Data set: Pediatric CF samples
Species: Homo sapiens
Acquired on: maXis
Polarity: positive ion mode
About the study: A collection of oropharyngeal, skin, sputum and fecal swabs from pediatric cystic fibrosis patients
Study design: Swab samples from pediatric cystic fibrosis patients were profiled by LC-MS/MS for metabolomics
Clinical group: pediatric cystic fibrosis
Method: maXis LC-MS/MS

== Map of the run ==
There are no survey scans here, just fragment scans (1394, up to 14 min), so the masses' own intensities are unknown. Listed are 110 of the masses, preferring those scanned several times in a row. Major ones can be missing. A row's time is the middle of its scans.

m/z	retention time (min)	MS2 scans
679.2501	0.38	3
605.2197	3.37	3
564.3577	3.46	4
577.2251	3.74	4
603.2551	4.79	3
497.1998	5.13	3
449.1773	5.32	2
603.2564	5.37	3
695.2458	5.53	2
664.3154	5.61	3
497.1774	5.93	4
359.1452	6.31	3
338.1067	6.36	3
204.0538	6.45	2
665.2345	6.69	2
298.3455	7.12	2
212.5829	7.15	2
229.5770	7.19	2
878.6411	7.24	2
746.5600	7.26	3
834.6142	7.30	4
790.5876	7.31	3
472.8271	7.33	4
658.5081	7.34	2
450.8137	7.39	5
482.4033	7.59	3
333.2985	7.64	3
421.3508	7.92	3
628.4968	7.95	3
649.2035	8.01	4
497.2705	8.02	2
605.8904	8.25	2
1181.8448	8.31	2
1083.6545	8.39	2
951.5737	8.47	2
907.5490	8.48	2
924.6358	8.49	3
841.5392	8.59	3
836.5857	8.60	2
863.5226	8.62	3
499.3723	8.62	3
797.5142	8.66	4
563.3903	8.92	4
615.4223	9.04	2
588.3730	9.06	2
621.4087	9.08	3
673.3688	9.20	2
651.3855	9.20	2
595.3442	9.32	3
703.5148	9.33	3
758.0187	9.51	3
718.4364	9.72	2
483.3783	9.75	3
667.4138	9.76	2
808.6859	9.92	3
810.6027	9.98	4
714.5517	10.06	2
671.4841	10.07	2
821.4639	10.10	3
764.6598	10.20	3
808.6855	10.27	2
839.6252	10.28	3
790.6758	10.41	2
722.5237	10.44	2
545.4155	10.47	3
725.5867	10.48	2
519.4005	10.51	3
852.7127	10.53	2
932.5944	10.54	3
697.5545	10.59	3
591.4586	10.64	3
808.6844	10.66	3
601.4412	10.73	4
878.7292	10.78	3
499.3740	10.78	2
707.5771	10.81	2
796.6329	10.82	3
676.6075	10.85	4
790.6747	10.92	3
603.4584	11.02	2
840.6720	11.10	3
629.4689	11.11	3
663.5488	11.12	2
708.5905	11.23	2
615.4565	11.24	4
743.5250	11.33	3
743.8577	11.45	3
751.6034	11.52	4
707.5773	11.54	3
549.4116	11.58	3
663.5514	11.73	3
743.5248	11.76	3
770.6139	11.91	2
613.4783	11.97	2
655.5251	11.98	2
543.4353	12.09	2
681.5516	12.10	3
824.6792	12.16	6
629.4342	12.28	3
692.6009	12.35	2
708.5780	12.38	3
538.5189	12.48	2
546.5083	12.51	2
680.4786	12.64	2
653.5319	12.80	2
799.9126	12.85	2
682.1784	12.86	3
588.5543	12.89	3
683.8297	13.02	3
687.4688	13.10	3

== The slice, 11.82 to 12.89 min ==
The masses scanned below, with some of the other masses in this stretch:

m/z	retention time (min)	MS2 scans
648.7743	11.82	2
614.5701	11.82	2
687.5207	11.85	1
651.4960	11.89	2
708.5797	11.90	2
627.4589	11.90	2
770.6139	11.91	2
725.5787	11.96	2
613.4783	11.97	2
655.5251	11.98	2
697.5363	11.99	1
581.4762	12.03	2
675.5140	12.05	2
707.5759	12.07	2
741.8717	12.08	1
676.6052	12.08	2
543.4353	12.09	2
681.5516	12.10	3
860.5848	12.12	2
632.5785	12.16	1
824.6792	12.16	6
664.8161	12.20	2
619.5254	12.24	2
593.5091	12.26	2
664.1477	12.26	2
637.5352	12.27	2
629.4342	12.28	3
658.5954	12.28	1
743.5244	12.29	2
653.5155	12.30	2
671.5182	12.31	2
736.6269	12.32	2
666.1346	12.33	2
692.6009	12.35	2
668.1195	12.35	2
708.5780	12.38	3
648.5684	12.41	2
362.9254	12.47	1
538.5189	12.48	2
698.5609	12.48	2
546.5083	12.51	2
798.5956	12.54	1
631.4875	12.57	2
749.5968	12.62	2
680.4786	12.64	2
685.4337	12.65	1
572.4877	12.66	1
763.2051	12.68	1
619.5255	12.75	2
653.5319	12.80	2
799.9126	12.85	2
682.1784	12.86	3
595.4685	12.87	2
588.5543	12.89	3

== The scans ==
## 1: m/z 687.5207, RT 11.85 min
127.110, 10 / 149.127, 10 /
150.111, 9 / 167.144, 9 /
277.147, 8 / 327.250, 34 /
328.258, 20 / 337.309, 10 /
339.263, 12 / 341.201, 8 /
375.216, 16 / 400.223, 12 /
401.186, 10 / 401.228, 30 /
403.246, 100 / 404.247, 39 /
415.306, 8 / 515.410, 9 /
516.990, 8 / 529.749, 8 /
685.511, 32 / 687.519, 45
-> Not annotated.

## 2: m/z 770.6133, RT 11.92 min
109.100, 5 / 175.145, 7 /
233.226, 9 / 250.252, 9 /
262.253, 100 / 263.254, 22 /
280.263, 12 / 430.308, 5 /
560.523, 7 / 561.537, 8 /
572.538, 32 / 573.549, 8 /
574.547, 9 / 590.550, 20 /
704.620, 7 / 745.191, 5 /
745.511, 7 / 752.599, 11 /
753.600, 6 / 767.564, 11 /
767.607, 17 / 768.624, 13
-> Lipid HexCer 38:2;O3 (C44H83NO9, [M+H]+); chains and positions are not fixed. Estimated probability 0.93.
Annotated peaks: 109.100 = C8H13+; 233.226 = C17H29+; 250.252 = C17H32N+; 262.253 = C18H32N+; 280.263 = C18H34NO+; 560.523 = C33H70NO5+; 561.537 = C41H69+; 572.538 = C38H70NO2+; 590.550 = C38H72NO3+; 752.599 = C44H82NO8+ (loss of H2O)

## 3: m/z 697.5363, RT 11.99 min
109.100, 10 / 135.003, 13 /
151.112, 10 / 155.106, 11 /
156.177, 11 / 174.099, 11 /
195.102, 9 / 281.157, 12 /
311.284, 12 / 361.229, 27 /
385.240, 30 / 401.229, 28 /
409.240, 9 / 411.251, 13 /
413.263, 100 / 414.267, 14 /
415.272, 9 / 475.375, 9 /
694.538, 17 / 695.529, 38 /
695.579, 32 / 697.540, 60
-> By mass alone: 155.106 C9H15O2+, 151.112 C10H15O+.

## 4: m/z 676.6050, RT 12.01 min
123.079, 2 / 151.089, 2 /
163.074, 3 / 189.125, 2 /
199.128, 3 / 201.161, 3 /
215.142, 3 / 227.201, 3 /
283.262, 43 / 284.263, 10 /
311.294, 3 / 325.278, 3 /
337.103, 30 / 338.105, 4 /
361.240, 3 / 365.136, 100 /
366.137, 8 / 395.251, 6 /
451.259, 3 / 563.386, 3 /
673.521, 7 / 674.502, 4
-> Tentative composition C39H82NO7+.

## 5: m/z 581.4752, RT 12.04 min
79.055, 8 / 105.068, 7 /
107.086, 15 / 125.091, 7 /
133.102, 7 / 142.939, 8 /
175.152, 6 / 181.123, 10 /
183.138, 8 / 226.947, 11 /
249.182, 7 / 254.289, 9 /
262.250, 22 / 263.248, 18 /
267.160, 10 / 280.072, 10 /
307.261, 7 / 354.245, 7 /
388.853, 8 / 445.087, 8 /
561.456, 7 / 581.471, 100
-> By mass alone: 107.086 C8H11+.

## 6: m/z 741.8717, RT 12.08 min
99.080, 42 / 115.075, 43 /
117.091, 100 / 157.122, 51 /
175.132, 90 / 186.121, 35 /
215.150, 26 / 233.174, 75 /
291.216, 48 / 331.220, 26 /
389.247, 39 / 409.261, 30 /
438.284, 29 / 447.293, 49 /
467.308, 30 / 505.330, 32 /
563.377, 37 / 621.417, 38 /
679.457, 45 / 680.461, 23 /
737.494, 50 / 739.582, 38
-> By mass alone: 157.122 C9H17O2+, 117.091 C6H13O2+, 115.075 C6H11O2+, 99.080 C6H11O+.

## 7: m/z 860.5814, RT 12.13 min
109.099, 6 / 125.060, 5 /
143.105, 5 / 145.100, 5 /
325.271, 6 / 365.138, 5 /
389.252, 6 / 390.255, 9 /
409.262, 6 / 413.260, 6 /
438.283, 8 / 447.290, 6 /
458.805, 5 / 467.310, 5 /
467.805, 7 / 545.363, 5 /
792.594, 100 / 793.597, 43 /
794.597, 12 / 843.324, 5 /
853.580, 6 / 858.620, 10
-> By mass alone: 145.100 C11H13+, 125.060 C7H9O2+.

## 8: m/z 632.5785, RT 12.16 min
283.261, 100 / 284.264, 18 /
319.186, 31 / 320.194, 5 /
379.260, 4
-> Tentatively CCCCCCCCCCCCCCCC(=O)OCCOCCOCCOCCOCCCCCCCCCCCCC or a related isomer (C37H74O6, [M+NH4]+). Estimated probability 0.52. Class: Fatty Acyls.
Annotated peaks: 283.261 = C18H35O2+
Structure candidates for C37H74O6 [M+NH4]+, most likely first: CCCCCCCCCCCCCCCC(=O)OCCOCCOCCOCCOCCCCCCCCCCCCC: 39%; not listed: 61%

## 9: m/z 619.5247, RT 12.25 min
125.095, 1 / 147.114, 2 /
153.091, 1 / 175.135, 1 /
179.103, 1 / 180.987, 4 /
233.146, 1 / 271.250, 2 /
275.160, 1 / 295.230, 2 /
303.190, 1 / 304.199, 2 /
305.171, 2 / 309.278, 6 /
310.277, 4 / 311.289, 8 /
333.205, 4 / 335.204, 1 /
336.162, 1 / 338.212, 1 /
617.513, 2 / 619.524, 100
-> Tentative composition C39H71O5+. A better scan would help confirm this.

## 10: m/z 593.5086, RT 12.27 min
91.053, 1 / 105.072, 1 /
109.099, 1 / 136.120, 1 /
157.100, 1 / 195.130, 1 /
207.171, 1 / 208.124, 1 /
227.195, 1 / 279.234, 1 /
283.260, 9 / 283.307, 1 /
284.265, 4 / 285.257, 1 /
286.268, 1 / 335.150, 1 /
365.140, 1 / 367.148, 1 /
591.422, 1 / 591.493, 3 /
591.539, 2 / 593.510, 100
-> By mass alone: 157.100 C12H13+, 91.053 C7H7+.

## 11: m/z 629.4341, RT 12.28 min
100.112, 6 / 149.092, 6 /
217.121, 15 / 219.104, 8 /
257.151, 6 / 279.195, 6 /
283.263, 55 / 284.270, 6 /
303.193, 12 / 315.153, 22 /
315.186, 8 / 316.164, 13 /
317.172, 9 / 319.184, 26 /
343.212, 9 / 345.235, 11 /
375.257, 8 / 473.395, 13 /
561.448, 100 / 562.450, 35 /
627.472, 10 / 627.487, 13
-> By mass alone: 149.092 C5H13N2O3+, 100.112 C6H14N+.

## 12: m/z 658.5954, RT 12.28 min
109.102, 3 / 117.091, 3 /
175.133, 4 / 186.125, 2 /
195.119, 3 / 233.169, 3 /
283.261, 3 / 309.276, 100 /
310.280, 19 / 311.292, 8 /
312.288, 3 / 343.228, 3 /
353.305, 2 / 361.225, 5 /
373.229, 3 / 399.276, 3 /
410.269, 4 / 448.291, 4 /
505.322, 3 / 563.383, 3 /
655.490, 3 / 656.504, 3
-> Tentative composition C39H80NO6+.

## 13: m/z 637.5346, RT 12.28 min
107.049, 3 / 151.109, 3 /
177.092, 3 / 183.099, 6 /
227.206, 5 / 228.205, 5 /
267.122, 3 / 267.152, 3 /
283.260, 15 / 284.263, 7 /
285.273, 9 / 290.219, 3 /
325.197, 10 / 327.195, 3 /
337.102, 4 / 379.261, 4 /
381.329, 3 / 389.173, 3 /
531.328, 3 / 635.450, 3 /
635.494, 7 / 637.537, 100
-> Tentative composition C39H73O6+. A better scan would help confirm this.

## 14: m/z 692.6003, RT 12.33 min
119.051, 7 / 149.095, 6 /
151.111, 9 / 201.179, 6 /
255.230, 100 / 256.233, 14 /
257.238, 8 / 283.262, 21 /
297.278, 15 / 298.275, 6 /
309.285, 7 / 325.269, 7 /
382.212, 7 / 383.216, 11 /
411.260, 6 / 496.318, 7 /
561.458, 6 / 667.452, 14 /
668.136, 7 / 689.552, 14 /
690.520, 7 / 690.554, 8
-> By mass alone: 151.111 C10H15O+.

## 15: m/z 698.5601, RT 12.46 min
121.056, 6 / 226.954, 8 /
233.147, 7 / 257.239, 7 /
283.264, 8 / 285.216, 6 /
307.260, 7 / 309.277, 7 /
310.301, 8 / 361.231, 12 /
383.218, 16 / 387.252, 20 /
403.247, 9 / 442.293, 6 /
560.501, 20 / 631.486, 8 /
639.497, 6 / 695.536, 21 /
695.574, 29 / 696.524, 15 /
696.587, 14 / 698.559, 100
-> No confident match or formula.

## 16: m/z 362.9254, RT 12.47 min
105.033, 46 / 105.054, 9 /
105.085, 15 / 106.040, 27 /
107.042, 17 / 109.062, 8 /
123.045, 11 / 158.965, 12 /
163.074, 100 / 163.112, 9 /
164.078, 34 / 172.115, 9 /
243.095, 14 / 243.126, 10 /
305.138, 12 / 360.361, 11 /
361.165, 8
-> By mass alone: 105.054 C4H9O3+.

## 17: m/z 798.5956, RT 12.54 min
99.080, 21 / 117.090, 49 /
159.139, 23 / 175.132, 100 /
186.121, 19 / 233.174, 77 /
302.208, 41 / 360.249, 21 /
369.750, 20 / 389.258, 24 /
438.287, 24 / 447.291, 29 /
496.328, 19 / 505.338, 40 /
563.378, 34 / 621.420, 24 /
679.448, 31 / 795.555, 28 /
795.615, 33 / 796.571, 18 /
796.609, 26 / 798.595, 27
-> By mass alone: 99.080 C6H11O+.

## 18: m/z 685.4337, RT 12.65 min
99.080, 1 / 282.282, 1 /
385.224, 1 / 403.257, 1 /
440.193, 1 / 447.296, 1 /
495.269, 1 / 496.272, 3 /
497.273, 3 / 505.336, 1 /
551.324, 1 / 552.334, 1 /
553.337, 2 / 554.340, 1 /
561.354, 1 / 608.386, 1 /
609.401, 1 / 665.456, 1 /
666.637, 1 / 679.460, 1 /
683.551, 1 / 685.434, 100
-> Tentative composition C42H63NaO4P+. Another ion of the same compound would help confirm this.

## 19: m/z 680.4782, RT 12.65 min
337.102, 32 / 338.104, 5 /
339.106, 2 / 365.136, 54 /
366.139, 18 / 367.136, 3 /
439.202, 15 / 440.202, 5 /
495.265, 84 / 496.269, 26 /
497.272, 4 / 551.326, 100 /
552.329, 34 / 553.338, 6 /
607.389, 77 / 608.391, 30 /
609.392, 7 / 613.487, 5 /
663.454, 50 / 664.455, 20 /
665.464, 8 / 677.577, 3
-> Likely Tris(2,4-di-tert-butylphenyl)phosphate, CC(C)(C)c1ccc(OP(=O)(Oc2ccc(C(C)(C)C)cc2C(C)(C)C)Oc2ccc(C(C)(C)C)cc2C(C)(C)C)c(C(C)(C)C)c1 (C42H63O4P, [M+NH4]+). A better scan would help confirm this. Estimated probability 0.75.
Annotated peaks: 439.202 = C26H32O4P+; 495.265 = C30H40O4P+; 551.326 = C34H48O4P+; 607.389 = C38H56O4P+ (loss of C4H11N); 663.454 = C42H64O4P+ (loss of NH3)
Structure candidates for C42H63O4P [M+NH4]+, most likely first: Tris(2,4-di-tert-butylphenyl)phosphate, CC(C)(C)c1ccc(OP(=O)(Oc2ccc(C(C)(C)C)cc2C(C)(C)C)Oc2ccc(C(C)(C)C)cc2C(C)(C)C)c(C(C)(C)C)c1: 75%; not listed: 25%

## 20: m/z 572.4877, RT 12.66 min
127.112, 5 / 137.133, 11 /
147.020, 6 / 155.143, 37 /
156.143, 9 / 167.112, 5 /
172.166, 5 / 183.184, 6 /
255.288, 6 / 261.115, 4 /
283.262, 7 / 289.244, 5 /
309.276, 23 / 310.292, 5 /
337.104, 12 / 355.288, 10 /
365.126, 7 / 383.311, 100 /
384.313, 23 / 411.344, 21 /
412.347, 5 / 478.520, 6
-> Level 3: TG 30:0 | C33H62O6 | [M+NH4]+. Sum composition; the individual chains are not resolved.
Annotated peaks: 137.133 = C10H17+; 155.143 = C10H19O+; 283.262 = C18H35O2+; 411.344 = C25H47O4+

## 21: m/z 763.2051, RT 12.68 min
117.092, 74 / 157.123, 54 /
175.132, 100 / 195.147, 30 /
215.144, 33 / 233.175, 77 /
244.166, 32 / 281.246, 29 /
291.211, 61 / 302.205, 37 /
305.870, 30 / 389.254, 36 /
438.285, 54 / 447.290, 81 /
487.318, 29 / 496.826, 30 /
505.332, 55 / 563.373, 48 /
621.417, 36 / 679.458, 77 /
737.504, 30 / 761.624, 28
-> By mass alone: 117.092 C6H13O2+.

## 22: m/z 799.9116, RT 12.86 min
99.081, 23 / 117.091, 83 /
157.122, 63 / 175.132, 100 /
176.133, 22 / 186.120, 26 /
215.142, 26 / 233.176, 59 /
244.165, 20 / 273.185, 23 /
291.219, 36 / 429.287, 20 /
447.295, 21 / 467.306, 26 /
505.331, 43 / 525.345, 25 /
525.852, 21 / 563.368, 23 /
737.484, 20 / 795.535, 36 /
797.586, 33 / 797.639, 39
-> By mass alone: 157.122 C9H17O2+, 117.091 C6H13O2+.

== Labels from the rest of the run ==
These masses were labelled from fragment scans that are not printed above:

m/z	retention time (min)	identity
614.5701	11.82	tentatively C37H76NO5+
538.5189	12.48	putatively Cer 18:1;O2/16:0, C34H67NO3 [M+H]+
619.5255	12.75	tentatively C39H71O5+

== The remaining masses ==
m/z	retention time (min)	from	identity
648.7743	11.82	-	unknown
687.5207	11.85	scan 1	unknown
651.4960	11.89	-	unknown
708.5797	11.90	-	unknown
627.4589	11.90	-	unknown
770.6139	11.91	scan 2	HexCer 38:2;O3, C44H83NO9 [M+H]+
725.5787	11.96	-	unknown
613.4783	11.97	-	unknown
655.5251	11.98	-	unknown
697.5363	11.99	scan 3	unknown
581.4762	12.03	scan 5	unknown
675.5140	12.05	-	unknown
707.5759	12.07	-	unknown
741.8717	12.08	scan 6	unknown
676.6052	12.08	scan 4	tentatively C39H82NO7+, in a PEG-type series, so probably a contaminant
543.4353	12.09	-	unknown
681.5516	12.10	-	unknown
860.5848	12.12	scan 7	unknown
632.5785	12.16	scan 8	tentatively CCCCCCCCCCCCCCCC(=O)OCCOCCOCCOCCOCCCCCCCCCCCCC or an isomer, C37H74O6 [M+NH4]+, usually a lab contaminant
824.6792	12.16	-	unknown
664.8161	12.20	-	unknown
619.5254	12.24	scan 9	tentatively C39H71O5+
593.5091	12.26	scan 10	unknown
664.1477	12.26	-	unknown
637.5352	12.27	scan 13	tentatively C39H73O6+
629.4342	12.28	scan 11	unknown
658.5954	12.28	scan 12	tentatively C39H80NO6+
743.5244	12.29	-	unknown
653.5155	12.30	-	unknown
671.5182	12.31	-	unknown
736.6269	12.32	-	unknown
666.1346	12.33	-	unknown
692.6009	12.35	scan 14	unknown
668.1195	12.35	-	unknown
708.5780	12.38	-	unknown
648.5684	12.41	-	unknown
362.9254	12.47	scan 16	unknown
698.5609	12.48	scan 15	unknown
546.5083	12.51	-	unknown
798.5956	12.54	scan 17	unknown
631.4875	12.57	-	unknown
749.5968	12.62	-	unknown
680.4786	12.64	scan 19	likely Tris(2,4-di-tert-butylphenyl)phosphate, C42H63O4P [M+NH4]+, usually a lab contaminant
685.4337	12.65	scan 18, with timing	probably [M+Na]+ of the molecule that gives 680.4786 (likely Tris(2,4-di-tert-butylphenyl)phosphate), usually a lab contaminant
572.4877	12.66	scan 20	TG 30:0, C33H62O6 [M+NH4]+
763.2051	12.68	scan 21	unknown
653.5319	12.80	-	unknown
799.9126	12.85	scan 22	unknown
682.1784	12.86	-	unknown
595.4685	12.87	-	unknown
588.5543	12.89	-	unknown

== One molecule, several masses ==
- At 12.64 min, 2 masses probably come from one molecule, likely Tris(2,4-di-tert-butylphenyl)phosphate (C42H63O4P), usually a lab contaminant: 680.4786 [M+NH4]+ and 685.4337 [M+Na]+.